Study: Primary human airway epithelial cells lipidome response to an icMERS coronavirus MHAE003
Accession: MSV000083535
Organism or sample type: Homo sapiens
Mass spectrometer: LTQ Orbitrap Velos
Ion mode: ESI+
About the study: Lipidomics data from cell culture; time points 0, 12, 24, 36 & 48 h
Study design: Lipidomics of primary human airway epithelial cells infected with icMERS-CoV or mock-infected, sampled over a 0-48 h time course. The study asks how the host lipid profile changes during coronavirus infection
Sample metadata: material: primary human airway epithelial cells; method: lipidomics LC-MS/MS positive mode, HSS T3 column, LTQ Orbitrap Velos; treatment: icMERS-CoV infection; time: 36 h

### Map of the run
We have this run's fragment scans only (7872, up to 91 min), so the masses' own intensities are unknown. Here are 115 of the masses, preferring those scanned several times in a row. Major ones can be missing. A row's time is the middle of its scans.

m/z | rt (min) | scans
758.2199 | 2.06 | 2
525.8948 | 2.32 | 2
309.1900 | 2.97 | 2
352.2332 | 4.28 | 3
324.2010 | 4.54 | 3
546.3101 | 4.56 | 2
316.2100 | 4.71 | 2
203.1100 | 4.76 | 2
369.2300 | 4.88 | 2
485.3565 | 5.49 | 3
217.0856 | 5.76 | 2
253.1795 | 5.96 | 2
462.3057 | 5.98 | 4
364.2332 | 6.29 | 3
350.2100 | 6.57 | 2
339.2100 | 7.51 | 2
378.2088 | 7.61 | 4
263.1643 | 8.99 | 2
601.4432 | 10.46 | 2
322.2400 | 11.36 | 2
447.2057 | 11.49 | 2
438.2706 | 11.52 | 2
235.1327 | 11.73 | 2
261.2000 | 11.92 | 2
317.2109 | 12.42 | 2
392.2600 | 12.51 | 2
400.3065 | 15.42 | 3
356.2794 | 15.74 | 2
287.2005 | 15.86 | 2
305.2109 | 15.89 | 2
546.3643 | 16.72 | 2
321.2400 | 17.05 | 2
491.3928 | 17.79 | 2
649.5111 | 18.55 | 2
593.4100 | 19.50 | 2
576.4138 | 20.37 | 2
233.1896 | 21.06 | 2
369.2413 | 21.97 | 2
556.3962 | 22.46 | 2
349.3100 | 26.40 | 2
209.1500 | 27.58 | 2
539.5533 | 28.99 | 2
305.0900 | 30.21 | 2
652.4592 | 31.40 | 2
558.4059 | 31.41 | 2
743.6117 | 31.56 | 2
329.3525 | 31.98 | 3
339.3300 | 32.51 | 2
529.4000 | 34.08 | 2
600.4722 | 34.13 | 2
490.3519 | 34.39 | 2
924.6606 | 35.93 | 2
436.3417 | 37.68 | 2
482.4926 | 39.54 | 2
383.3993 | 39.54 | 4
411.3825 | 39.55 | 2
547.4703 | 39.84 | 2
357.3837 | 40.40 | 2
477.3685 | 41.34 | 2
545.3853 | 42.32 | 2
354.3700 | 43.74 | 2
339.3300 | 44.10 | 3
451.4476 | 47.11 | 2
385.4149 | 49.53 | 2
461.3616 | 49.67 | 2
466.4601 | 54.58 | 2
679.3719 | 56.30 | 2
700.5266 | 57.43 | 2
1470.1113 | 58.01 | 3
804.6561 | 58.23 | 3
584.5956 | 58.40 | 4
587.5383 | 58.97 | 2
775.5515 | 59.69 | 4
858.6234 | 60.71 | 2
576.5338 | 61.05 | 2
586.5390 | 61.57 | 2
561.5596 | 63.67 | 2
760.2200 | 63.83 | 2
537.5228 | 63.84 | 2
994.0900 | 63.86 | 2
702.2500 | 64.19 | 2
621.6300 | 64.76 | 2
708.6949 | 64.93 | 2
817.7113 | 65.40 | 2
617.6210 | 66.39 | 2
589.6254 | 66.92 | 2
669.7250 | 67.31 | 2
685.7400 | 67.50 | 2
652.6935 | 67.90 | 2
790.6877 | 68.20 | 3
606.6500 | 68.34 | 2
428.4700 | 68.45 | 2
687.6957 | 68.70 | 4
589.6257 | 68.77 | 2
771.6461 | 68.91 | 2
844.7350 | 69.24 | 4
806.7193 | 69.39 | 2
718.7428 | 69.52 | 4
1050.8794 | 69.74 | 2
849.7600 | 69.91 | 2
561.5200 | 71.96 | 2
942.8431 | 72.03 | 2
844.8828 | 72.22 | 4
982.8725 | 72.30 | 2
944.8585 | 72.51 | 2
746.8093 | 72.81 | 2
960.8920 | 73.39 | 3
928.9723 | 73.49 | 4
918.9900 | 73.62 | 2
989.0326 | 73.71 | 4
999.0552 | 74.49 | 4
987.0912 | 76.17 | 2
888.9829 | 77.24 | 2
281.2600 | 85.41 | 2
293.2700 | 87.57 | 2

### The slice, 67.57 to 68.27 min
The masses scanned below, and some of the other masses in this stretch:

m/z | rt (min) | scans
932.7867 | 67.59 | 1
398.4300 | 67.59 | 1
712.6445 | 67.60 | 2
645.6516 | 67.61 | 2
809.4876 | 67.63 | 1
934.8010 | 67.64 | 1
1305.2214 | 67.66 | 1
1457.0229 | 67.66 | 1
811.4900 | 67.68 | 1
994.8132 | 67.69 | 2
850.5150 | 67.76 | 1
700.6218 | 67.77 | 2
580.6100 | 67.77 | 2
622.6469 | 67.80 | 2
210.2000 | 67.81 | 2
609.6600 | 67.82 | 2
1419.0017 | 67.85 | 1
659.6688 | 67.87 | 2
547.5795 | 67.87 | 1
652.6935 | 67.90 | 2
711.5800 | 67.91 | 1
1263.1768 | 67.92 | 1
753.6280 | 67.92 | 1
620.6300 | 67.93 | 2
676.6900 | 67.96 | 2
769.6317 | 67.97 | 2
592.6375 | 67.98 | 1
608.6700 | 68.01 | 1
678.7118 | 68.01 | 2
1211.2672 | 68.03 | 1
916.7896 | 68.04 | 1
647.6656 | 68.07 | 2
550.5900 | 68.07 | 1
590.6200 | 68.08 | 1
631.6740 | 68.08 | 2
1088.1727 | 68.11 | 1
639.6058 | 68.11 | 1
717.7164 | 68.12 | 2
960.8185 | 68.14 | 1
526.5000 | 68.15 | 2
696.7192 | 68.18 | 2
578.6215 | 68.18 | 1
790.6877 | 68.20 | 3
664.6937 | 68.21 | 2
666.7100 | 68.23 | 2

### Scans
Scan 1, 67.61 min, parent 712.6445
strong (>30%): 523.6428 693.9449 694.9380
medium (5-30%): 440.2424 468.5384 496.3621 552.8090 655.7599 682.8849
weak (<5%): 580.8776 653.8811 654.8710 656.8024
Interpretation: The ion is C43H86NO6+. This scan alone may not settle the call. Much of the strong signal is not assigned to this ion.

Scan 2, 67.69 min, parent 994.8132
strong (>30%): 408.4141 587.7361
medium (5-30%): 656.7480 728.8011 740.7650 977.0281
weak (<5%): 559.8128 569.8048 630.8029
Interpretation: Best ion formula, uncertain: C59H113NO8P+. This scan alone may not settle the call.

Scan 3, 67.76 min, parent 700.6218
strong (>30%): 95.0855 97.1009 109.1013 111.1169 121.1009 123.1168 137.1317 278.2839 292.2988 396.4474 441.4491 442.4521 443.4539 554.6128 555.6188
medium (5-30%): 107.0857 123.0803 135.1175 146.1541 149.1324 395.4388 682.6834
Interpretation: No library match. No confident formula. By mass alone: 149.1324 C11H17+, 146.1541 C8H20NO+, 137.1317 C10H17+, 135.1175 C10H15+, 123.1168 C9H15+, 121.1009 C9H13+, 111.1169 C8H15+, 109.1013 C8H13+, 107.0857 C8H11+, 97.1009 C7H13+, 95.0855 C7H11+.

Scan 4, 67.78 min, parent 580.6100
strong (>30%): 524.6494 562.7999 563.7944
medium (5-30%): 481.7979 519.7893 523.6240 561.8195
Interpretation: Likely inorganic or metal-containing ion. This scan alone may not settle the call.

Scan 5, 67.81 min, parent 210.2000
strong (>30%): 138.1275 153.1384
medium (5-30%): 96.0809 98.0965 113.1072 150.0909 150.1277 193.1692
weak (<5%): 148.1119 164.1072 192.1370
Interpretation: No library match. No confident formula.

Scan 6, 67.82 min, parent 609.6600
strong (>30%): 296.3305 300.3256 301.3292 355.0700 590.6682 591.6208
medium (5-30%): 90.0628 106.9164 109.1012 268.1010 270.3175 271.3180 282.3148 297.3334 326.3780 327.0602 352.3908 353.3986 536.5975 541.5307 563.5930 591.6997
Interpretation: Likely inorganic or metal-containing ion. This scan alone may not settle the call.

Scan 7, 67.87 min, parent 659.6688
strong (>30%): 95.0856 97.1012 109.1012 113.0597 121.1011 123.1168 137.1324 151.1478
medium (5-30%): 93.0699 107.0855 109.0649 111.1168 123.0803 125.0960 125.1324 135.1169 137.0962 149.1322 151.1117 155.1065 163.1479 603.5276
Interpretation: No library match. Candidate ion formulas, none certain: C45H87O2+ 0.77. If C45H87O2+: assigned ions: 163.1479 C12H19+, 155.1065 C9H15O2+, 151.1478 C11H19+, 151.1117 C10H15O+, 149.1322 C11H17+, 137.1324 C10H17+, 137.0962 C9H13O+, 135.1169 C10H15+, 125.1324 C9H17+, 125.0960 C8H13O+, 123.1168 C9H15+, 123.0803 C8H11O+, 121.1011 C9H13+, 113.0597 C6H9O2+, 111.1168 C8H15+, 109.1012 C8H13+, 109.0649 C7H9O+, 107.0855 C8H11+, 97.1012 C7H13+, 95.0856 C7H11+, 93.0699 C7H9+.

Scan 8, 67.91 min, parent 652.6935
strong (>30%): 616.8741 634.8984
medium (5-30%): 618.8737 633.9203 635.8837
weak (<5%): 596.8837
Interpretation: Likely inorganic or metal-containing ion. This scan alone may not settle the call.

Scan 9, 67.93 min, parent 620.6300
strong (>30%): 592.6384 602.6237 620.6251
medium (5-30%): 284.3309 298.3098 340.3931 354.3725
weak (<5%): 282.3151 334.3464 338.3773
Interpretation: Likely inorganic or metal-containing ion. This scan alone may not settle the call.

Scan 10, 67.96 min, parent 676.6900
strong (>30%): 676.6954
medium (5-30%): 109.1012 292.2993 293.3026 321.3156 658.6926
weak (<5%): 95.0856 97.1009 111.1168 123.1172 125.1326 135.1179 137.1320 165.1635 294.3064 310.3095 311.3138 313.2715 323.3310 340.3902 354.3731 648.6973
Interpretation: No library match. No confident formula. Losses from the precursor: CO to 648.6973. By mass alone: 165.1635 C12H21+, 137.1320 C10H17+, 125.1326 C9H17+, 123.1172 C9H15+, 111.1168 C8H15+, 109.1012 C8H13+, 97.1009 C7H13+, 95.0856 C7H11+.

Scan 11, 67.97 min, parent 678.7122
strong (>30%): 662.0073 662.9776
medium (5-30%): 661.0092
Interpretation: Likely inorganic or metal-containing ion. This scan alone may not settle the call.

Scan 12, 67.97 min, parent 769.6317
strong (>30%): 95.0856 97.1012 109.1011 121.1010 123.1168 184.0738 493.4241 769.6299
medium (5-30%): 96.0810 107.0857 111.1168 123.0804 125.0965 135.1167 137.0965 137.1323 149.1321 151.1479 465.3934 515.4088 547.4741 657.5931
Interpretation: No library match. No confident formula. By mass alone: 151.1479 C11H19+, 149.1321 C11H17+, 137.1323 C10H17+, 137.0965 C9H13O+, 135.1167 C10H15+, 125.0965 C8H13O+, 123.1168 C9H15+, 121.1010 C9H13+, 111.1168 C8H15+, 109.1011 C8H13+, 107.0857 C8H11+, 97.1012 C7H13+, 96.0810 C6H10N+, 95.0856 C7H11+.

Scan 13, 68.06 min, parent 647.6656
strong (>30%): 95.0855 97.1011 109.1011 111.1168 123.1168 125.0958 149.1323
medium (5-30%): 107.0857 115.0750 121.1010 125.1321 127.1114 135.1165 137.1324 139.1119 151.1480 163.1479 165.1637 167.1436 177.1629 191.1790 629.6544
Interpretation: C44H87O2+; most likely C44H86O2 as [M+H]+. No structure assigned.
Peak assignments:
  191.1790 C14H23+
  177.1629 C13H21+
  167.1436 C11H19O+
  165.1637 C12H21+
  163.1479 C12H19+
  151.1480 C11H19+
  149.1323 C11H17+
  139.1119 C9H15O+
  137.1324 C10H17+
  135.1165 C10H15+
  127.1114 C8H15O+
  125.1321 C9H17+
  125.0958 C8H13O+
  123.1168 C9H15+
  121.1010 C9H13+
  115.0750 C6H11O2+
  111.1168 C8H15+
  109.1011 C8H13+
  107.0857 C8H11+
  97.1011 C7H13+
  95.0855 C7H11+

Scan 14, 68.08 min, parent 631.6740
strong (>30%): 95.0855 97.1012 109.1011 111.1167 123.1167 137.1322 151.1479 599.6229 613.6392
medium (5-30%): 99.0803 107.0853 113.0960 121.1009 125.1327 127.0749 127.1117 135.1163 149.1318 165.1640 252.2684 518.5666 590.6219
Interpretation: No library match. No confident formula. By mass alone: 165.1640 C12H21+, 151.1479 C11H19+, 149.1318 C11H17+, 137.1322 C10H17+, 135.1163 C10H15+, 125.1327 C9H17+, 123.1167 C9H15+, 121.1009 C9H13+, 111.1167 C8H15+, 109.1011 C8H13+, 107.0853 C8H11+, 97.1012 C7H13+, 95.0855 C7H11+.

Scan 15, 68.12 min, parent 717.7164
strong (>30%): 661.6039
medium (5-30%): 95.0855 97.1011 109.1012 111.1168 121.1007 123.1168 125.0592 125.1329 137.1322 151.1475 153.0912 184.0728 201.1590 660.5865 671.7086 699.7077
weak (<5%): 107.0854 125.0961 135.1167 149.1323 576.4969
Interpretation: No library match. No confident formula. Losses from the precursor: H2O to 699.7077. By mass alone: 151.1475 C11H19+, 137.1322 C10H17+, 125.1329 C9H17+, 123.1168 C9H15+, 121.1007 C9H13+, 111.1168 C8H15+, 109.1012 C8H13+, 97.1011 C7H13+, 95.0855 C7H11+.

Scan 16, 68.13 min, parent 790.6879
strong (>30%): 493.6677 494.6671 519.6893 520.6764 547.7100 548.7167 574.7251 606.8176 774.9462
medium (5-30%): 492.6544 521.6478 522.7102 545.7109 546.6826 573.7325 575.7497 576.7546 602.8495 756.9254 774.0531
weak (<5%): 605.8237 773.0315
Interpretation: The ion is C49H92NO6+. This scan alone may not settle the call. Much of the strong signal is not assigned to this ion.

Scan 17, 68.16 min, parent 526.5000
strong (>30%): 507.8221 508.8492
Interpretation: Likely inorganic or metal-containing ion. This scan alone may not settle the call.

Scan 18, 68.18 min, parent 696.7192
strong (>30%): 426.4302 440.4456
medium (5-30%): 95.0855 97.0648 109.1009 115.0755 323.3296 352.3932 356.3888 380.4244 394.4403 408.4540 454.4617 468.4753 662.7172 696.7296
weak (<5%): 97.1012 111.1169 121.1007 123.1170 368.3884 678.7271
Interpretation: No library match. Candidate ion formulas, none certain: C45H94NO3+ 0.45. By mass alone: 109.1009 C8H13+, 95.0855 C7H11+.

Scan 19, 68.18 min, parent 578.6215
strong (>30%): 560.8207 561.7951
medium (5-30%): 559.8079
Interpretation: Best ion formula, uncertain: C39H80NO+.

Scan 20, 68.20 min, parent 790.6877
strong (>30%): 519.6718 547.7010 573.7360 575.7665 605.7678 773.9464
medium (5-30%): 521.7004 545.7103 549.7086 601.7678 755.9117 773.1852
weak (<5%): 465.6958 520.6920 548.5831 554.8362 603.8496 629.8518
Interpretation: The ion is C49H92NO6+. This scan alone may not settle the call. Much of the strong signal is not assigned to this ion.

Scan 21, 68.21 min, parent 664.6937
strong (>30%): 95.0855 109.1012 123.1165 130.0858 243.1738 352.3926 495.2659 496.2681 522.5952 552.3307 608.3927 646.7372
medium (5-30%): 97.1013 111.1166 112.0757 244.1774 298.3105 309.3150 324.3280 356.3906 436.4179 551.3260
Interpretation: Best ion formula, uncertain: C44H90NO2+.
Peak assignments:
  522.5952 C36H76N+
  356.3906 C23H50NO+
  352.3926 C24H50N+
  324.3280 C21H42NO+
  309.3150 C21H41O+
  298.3105 C19H40NO+
  130.0858 C6H12NO2+
  123.1165 C9H15+
  112.0757 C6H10NO+
  111.1166 C8H15+
  109.1012 C8H13+
  97.1013 C7H13+
  95.0855 C7H11+

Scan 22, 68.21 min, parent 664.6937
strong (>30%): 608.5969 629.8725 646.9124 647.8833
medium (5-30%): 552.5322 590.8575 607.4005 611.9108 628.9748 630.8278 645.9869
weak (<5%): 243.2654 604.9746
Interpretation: Best ion formula, uncertain: C44H90NO2+. This scan alone may not settle the call. Much of the strong signal is not assigned to this ion.

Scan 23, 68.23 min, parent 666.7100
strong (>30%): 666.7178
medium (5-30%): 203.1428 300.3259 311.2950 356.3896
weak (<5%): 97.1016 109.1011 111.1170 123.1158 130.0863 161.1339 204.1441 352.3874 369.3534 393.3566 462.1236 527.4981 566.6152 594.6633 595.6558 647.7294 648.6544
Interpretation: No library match. Candidate ion formulas, none certain: C44H92NO2+ 0.53. If C44H92NO2+: peaks explained: 356.3896 C23H50NO+, 311.2950 C20H39O2+, 300.3259 C19H42NO+, 123.1158 C9H15+, 111.1170 C8H15+, 109.1011 C8H13+, 97.1016 C7H13+.

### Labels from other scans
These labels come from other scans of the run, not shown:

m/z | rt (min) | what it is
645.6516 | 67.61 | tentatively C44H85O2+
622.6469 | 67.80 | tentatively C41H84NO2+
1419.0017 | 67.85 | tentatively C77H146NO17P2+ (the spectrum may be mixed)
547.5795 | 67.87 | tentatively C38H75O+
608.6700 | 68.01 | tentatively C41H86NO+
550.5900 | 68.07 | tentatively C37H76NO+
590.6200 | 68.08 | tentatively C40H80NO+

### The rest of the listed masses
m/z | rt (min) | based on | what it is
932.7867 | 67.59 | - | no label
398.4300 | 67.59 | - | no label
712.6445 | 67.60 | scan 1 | probably C43H86NO6+ (the spectrum may be mixed)
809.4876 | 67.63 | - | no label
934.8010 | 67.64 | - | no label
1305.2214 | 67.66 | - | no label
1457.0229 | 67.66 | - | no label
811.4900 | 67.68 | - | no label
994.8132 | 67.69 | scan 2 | tentatively C59H113NO8P+
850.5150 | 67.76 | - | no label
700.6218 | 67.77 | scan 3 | no label
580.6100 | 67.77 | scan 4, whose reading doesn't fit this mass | no label
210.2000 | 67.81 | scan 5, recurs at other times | no label (perhaps background, or a peak's tail)
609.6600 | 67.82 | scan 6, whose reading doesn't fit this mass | no label
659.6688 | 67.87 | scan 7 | no label
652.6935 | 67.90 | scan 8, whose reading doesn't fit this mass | no label
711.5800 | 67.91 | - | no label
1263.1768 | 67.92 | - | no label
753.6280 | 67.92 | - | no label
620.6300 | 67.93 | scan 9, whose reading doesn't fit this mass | no label
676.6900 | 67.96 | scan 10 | no label
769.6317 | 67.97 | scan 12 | no label
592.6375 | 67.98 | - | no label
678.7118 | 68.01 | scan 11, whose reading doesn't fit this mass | no label
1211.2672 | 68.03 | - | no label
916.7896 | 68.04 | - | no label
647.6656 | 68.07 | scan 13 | probably C44H86O2 [M+H]+
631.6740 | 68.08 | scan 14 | no label
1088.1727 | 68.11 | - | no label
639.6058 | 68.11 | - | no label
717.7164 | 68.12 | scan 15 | no label
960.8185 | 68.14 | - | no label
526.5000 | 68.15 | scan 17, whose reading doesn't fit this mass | no label
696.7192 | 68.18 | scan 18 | no label
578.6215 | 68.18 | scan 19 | tentatively C39H80NO+
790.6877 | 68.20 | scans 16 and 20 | probably C49H92NO6+ (the spectrum may be mixed)
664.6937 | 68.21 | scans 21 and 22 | tentatively C44H90NO2+
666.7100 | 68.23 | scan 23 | no label